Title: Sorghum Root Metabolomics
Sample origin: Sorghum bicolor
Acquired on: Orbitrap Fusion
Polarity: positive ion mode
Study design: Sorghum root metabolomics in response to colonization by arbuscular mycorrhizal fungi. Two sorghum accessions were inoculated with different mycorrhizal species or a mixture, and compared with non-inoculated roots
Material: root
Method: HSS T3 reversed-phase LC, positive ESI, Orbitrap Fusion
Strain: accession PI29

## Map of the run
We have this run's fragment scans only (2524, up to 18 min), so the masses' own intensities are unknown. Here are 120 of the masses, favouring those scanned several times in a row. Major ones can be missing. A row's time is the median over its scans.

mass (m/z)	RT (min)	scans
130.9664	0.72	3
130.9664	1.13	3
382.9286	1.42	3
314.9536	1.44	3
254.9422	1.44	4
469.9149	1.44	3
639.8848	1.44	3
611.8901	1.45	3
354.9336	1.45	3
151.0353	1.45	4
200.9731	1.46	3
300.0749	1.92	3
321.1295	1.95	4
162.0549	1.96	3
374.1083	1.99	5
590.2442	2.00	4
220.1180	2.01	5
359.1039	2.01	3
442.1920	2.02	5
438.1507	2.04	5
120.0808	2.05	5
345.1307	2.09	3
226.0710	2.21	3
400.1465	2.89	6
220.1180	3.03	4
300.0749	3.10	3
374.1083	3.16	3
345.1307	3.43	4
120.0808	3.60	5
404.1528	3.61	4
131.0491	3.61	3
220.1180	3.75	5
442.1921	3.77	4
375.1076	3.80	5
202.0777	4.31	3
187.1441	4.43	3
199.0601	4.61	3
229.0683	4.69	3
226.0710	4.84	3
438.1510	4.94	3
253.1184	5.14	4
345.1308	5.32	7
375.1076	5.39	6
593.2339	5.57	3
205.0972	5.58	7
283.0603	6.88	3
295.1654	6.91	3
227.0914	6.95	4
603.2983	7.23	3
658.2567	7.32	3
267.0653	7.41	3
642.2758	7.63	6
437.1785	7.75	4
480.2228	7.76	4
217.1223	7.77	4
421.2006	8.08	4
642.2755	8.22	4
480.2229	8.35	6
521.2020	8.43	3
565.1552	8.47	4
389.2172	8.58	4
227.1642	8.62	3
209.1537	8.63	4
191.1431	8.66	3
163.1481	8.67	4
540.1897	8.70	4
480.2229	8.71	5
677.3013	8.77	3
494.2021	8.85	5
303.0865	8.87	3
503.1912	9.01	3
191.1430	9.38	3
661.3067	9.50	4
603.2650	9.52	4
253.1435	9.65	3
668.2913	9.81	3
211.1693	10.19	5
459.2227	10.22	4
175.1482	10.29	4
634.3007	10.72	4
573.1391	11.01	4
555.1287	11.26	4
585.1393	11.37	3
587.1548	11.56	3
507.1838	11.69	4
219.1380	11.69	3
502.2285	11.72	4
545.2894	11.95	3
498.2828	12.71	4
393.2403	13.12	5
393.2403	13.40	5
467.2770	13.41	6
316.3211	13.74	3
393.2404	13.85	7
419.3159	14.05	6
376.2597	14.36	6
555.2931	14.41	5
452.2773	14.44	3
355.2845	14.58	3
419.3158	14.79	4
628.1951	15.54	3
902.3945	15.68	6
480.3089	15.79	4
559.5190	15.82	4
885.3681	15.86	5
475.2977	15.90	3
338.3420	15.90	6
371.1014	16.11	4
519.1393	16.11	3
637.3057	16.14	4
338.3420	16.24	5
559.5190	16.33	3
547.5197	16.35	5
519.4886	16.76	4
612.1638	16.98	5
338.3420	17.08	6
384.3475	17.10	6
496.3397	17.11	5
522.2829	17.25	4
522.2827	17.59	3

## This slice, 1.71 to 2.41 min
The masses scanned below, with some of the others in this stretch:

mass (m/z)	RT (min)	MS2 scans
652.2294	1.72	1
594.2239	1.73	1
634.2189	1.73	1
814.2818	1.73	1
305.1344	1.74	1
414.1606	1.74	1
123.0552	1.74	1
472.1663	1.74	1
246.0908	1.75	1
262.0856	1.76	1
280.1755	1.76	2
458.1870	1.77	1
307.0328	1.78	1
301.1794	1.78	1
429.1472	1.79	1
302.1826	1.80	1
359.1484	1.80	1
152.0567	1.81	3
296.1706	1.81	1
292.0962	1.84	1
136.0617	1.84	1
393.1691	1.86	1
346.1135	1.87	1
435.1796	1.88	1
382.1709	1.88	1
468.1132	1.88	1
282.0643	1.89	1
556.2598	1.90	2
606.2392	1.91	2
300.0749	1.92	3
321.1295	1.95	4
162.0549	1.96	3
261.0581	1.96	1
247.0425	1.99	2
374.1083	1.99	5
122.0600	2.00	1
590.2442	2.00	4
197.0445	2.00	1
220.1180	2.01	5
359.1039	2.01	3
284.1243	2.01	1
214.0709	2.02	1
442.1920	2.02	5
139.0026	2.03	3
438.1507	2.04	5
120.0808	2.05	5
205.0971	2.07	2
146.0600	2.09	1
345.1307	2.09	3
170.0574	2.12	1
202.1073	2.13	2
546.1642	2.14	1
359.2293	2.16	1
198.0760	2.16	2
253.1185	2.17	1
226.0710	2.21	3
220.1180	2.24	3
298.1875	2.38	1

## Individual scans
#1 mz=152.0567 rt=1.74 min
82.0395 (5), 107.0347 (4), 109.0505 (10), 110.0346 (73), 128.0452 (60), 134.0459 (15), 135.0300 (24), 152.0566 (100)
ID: [M+H]+, C5H5N5O, Nc1nc(=O)c2[nH]cnc2[nH]1, guanine [level 2].
Peaks: 109.0505 = C4H5N4+; 110.0346 = C4H4N3O+; 134.0459 = C5H4N5+; 135.0300 = C5H3N4O+; 152.0566 = precursor

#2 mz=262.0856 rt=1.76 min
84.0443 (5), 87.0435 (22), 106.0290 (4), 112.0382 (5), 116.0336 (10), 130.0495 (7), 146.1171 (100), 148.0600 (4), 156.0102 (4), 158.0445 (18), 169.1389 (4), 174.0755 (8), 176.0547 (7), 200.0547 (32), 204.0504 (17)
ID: By mass alone: 174.0755 C7H12NO4+, 158.0445 C6H8NO4+, 146.1171 C7H16NO2+, 130.0495 C5H8NO3+, 116.0336 C4H6NO3+, 87.0435 C4H7O2+, 84.0443 C4H6NO+.

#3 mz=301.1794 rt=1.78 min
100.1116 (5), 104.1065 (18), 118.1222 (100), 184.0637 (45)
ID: By mass alone: 118.1222 C6H16NO+, 104.1065 C5H14NO+, 100.1116 C6H14N+. Possible markers: 104.1065 (choline).

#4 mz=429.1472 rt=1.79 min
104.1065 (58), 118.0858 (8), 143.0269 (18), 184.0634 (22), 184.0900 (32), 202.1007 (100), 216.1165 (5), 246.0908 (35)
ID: By mass alone: 118.0858 C5H12NO2+, 104.1065 C5H14NO+. Possible markers: 104.1065 (choline).

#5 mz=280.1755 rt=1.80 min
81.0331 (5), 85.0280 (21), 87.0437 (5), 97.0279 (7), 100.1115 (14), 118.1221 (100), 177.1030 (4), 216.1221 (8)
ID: Ion formula C12H26NO6+; adduct and structure open.
Peaks: 81.0331 = C5H5O+; 85.0280 = C4H5O2+; 87.0437 = C4H7O2+; 97.0279 = C5H5O2+; 100.1115 = C6H14N+; 118.1221 = C6H16NO+; 216.1221 = C10H18NO4+

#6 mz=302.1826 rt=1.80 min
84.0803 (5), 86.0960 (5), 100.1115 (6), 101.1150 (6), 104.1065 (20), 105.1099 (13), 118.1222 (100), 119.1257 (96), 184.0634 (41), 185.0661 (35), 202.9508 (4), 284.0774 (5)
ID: By mass alone: 118.1222 C6H16NO+, 104.1065 C5H14NO+, 100.1115 C6H14N+, 86.0960 C5H12N+. Possible markers: 104.1065 (choline).

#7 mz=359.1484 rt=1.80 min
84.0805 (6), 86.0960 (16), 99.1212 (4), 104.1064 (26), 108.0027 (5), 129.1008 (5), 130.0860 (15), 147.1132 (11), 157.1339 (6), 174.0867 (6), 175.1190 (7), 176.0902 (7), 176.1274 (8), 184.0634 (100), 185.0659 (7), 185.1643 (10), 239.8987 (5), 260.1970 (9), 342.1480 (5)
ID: By mass alone: 174.0867 C6H12N3O3+, 130.0860 C6H12NO2+, 104.1064 C5H14NO+, 86.0960 C5H12N+, 84.0805 C5H10N+. Possible markers: 104.1064 (choline), 86.0960 (leucine or isoleucine immonium). Formula candidates: C15H24ClN4O4+ 0.13.

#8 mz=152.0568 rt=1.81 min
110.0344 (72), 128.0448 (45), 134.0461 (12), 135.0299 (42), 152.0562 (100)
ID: Ion formula C5H6N5O+; adduct and structure open.
Peaks: 110.0344 = C4H4N3O+; 134.0461 = C5H4N5+; 135.0299 = C5H3N4O+; 152.0562 = precursor

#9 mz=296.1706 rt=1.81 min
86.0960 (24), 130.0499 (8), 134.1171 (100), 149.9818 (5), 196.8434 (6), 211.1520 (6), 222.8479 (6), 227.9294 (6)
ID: Ion formula probably C12H26NO7+.
Peaks: 86.0960 = C5H12N+; 130.0499 = C5H8NO3+; 134.1171 = C6H16NO2+

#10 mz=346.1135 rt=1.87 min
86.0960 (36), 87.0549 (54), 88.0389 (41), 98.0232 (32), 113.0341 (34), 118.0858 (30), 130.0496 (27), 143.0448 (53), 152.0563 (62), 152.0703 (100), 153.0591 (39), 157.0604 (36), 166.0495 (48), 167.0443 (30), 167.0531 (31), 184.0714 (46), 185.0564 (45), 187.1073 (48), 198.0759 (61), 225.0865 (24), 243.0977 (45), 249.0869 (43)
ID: Neutral losses: C6H12O6 to 166.0495. By mass alone: 157.0604 C6H9N2O3+, 152.0703 C8H10NO2+, 143.0448 C5H7N2O3+, 130.0496 C5H8NO3+, 118.0858 C5H12NO2+, 113.0341 C4H5N2O2+, 98.0232 C4H4NO2+, 88.0389 C3H6NO2+, 87.0549 C3H7N2O+, 86.0960 C5H12N+.

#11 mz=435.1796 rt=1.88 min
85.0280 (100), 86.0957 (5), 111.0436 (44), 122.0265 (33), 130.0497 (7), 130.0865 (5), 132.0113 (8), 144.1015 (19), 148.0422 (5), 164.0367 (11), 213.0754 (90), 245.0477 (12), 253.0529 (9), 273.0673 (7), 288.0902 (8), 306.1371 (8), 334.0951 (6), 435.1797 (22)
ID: By mass alone: 144.1015 C7H14NO2+, 130.0497 C5H8NO3+, 111.0436 C6H7O2+, 86.0957 C5H12N+, 85.0280 C4H5O2+.

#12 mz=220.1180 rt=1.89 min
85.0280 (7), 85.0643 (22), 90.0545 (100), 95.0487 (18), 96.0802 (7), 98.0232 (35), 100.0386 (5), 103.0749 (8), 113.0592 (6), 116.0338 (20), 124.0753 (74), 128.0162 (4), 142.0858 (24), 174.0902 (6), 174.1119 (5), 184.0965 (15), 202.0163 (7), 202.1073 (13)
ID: [M+H]+ of C9H17NO5. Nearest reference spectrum pantothenic acid, O=C(O)CCNC(=O)C(O)C(C)(C)CO; the fit is partial, so an isomer is as likely.
Peaks: 85.0643 = C5H9O+; 90.0545 = C3H8NO2+; 95.0487 = C6H7O+; 98.0232 = C4H4NO2+; 116.0338 = C4H6NO3+; 124.0753 = C7H10NO+; 142.0858 = C7H12NO2+; 184.0965 = C9H14NO3+; 202.1073 = C9H16NO4+

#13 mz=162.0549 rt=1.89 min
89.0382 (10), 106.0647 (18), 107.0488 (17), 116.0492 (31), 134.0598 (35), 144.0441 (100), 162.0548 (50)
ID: Likely formula C9H7NO2 ([M+H]+, ion C9H8NO2+).
Peaks: 89.0382 = C7H5+; 106.0647 = C7H8N+; 107.0488 = C7H7O+; 116.0492 = C8H6N+; 134.0598 = C8H8NO+; 144.0441 = C9H6NO+; 162.0548 = precursor
Candidates for C9H7NO2 [M+H]+, with the chance of each: 6% Quinoline-4,8-diol, Oc1ccnc2c(O)cccc12; 5% quinoline-2,6-diol, Oc1ccc2nc(O)ccc2c1; 4% 1,5-isoquinolinediol, O=c1[nH]ccc2c(O)cccc12; 4% 4,6-Dihydroxyquinoline, O=c1cc[nH]c2ccc(O)cc12; 81% something else

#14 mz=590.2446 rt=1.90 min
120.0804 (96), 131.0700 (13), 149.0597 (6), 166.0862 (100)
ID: Ion formula C26H40NO14+; adduct and structure open. Likely class: Carboxylic acids and derivatives.
Peaks: 120.0804 = C8H10N+; 131.0700 = C6H11O3+; 149.0597 = C9H9O2+; 166.0862 = C9H12NO2+

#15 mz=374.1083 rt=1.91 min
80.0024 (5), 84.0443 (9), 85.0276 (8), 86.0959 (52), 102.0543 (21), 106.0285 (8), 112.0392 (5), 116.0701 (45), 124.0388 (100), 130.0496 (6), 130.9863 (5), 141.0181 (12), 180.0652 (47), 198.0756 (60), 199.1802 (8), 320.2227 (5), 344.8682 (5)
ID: Ion formula C15H20NO10+; adduct and structure open.
Peaks: 84.0443 = C4H6NO+; 85.0276 = C4H5O2+; 86.0959 = C5H12N+; 102.0543 = C4H8NO2+; 106.0285 = C6H4NO+; 112.0392 = C5H6NO2+; 116.0701 = C5H10NO2+; 124.0388 = C6H6NO2+; 130.0496 = C5H8NO3+; 141.0181 = C6H5O4+; 180.0652 = C9H10NO3+; 198.0756 = C9H12NO4+

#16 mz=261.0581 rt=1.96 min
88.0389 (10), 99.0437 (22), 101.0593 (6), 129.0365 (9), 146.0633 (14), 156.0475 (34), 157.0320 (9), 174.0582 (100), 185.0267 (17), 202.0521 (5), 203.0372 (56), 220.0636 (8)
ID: By mass alone: 101.0593 C5H9O2+, 99.0437 C5H7O2+, 88.0389 C3H6NO2+.

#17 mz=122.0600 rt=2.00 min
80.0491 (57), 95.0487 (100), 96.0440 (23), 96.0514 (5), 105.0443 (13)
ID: Likely formula C7H7NO ([M+H]+, ion C7H8NO+).
Peaks: 80.0491 = C5H6N+; 95.0487 = C6H7O+; 96.0440 = C5H6NO+
Candidates for C7H7NO [M+H]+, with the chance of each: 33% 3-acetylpyridine, CC(=O)c1cccnc1; 67% something else

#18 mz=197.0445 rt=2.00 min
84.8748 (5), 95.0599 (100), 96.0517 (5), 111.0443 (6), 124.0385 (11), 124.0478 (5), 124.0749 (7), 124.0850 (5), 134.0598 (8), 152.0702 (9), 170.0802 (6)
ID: Ion formula probably C9H9O5+. This ion alone may not settle the call. Much of the strong signal is not assigned to this ion.

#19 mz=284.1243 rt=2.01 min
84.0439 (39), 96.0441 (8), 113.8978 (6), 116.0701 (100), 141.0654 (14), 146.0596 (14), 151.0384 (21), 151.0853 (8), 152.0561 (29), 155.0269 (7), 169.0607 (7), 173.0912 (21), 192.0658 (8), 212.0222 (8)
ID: [M+H]+ of C12H17N3O5; a weak lead is O=C1CCC(C(=O)NCC(=O)N2CCCC2C(=O)O)N1 or something close to it. Likely class: Polypeptides.
Peaks: 84.0439 = C4H6NO+; 96.0441 = C5H6NO+; 116.0701 = C5H10NO2+; 141.0654 = C6H9N2O2+; 146.0596 = C9H8NO+; 151.0384 = C8H7O3+; 151.0853 = C8H11N2O+; 169.0607 = C7H9N2O3+; 173.0912 = C7H13N2O3+; 192.0658 = C10H10NO3+

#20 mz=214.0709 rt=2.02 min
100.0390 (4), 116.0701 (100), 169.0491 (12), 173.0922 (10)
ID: Ion formula probably C9H12NO5+.
Peaks: 100.0390 = C4H6NO2+; 116.0701 = C5H10NO2+; 169.0491 = C8H9O4+

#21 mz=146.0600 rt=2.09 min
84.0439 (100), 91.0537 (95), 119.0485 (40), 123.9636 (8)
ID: Ion formula C9H8NO+; adduct and structure open.
Peaks: 91.0537 = C7H7+; 119.0485 = C8H7O+

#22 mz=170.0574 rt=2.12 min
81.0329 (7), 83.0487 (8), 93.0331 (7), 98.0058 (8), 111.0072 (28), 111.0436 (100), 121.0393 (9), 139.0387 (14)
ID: By mass alone: 139.0387 C7H7O3+, 111.0436 C6H7O2+, 111.0072 C5H3O3+, 93.0331 C6H5O+, 81.0329 C5H5O+. Formula candidates: C4H13NO4P+ 0.09.

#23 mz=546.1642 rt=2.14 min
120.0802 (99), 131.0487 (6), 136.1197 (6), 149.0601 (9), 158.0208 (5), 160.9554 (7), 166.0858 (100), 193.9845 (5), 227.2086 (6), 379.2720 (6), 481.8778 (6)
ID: By mass alone: 166.0858 C9H12NO2+, 120.0802 C8H10N+. Possible markers: 120.0802 (phenylalanine immonium).

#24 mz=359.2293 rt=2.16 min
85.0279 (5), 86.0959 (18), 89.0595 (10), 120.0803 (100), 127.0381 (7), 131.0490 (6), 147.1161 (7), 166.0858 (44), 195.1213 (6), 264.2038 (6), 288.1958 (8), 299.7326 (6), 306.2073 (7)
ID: Ion formula probably C16H31N4O5+. The call may need more than this one scan.
Peaks: 85.0279 = C4H5O2+; 86.0959 = C5H12N+; 89.0595 = C4H9O2+; 120.0803 = C8H10N+; 127.0381 = C6H7O3+; 131.0490 = C9H7O+; 147.1161 = C11H15+; 166.0858 = C9H12NO2+; 195.1213 = C8H19O5+

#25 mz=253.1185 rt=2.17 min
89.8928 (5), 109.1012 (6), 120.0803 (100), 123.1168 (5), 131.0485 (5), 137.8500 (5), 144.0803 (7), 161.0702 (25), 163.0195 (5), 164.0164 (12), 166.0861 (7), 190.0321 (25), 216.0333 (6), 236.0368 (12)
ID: Likely formula C12H16N2O4 ([M+H]+, ion C12H17N2O4+).
Peaks: 109.1012 = C8H13+; 120.0803 = C8H10N+; 123.1168 = C9H15+; 131.0485 = C9H7O+; 144.0803 = C10H10N+; 161.0702 = C9H9N2O+; 166.0861 = C9H12NO2+

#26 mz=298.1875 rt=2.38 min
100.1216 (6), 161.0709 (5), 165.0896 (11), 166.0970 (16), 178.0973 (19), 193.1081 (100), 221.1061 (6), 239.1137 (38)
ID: Ion formula probably C13H24N5O3+.
Peaks: 161.0709 = C9H9N2O+; 165.0896 = C10H13O2+; 166.0970 = C8H12N3O+; 178.0973 = C9H12N3O+; 193.1081 = C9H13N4O+; 239.1137 = C10H15N4O3+
Candidates for C13H24N5O3 [M]+, with the chance of each: 26% Diphthamide, C[N+](C)(C)C(CCc1nc(CC(N)C(=O)O)c[nH]1)C(N)=O; 74% something else

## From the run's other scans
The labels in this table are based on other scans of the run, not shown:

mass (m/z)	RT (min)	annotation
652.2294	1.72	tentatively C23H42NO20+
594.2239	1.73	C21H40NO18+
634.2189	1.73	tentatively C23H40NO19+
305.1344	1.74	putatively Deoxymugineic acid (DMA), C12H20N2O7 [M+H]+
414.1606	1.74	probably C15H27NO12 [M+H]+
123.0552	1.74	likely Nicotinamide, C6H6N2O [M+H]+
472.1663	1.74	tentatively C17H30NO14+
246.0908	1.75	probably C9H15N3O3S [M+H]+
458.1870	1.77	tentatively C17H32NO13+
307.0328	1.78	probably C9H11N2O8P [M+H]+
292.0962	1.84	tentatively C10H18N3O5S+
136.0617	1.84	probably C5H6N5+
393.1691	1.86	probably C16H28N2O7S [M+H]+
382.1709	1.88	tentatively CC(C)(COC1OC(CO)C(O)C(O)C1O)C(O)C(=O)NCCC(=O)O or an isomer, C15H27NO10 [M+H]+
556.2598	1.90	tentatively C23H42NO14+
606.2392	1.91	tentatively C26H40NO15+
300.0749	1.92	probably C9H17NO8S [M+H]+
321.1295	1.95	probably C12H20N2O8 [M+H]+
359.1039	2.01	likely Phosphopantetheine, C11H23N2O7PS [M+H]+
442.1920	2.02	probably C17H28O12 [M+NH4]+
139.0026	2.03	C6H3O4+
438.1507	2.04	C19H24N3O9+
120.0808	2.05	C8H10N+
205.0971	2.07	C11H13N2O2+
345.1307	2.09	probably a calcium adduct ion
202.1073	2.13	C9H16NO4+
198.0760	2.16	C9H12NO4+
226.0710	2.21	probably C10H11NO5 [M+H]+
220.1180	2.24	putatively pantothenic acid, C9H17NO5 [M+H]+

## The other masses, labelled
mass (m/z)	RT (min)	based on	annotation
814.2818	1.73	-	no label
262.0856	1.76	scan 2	no label
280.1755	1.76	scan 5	C12H26NO6+
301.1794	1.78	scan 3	no label
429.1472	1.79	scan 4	no label
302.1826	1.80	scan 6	no label
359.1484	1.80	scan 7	no label
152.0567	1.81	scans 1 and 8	putatively guanine, C5H5N5O [M+H]+
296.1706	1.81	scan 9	tentatively C12H26NO7+
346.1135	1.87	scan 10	no label
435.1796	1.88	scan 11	no label
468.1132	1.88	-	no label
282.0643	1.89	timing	probably [M+H-H2O]+ of the molecule that gives 300.0749 (C9H17NO8S)
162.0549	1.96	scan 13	probably C9H7NO2 [M+H]+
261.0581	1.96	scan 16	no label
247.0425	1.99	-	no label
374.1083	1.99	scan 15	C15H20NO10+
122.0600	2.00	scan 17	probably C7H7NO [M+H]+
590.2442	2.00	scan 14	C26H40NO14+
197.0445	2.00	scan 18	tentatively C9H9O5+ (the spectrum may be mixed)
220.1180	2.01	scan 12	tentatively pantothenic acid or an isomer, C9H17NO5 [M+H]+
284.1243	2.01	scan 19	tentatively O=C1CCC(C(=O)NCC(=O)N2CCCC2C(=O)O)N1 or an isomer, C12H17N3O5 [M+H]+
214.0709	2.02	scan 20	tentatively C9H12NO5+
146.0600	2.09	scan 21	C9H8NO+
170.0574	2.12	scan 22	no label
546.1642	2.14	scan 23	no label
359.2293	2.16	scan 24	tentatively C16H31N4O5+
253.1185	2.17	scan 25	probably C12H16N2O4 [M+H]+
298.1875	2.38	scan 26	tentatively C13H24N5O3+

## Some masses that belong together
- At 1.92 min, 2 masses probably come from one molecule, C9H17NO8S: 300.0749 [M+H]+ and 282.0643 [M+H-H2O]+.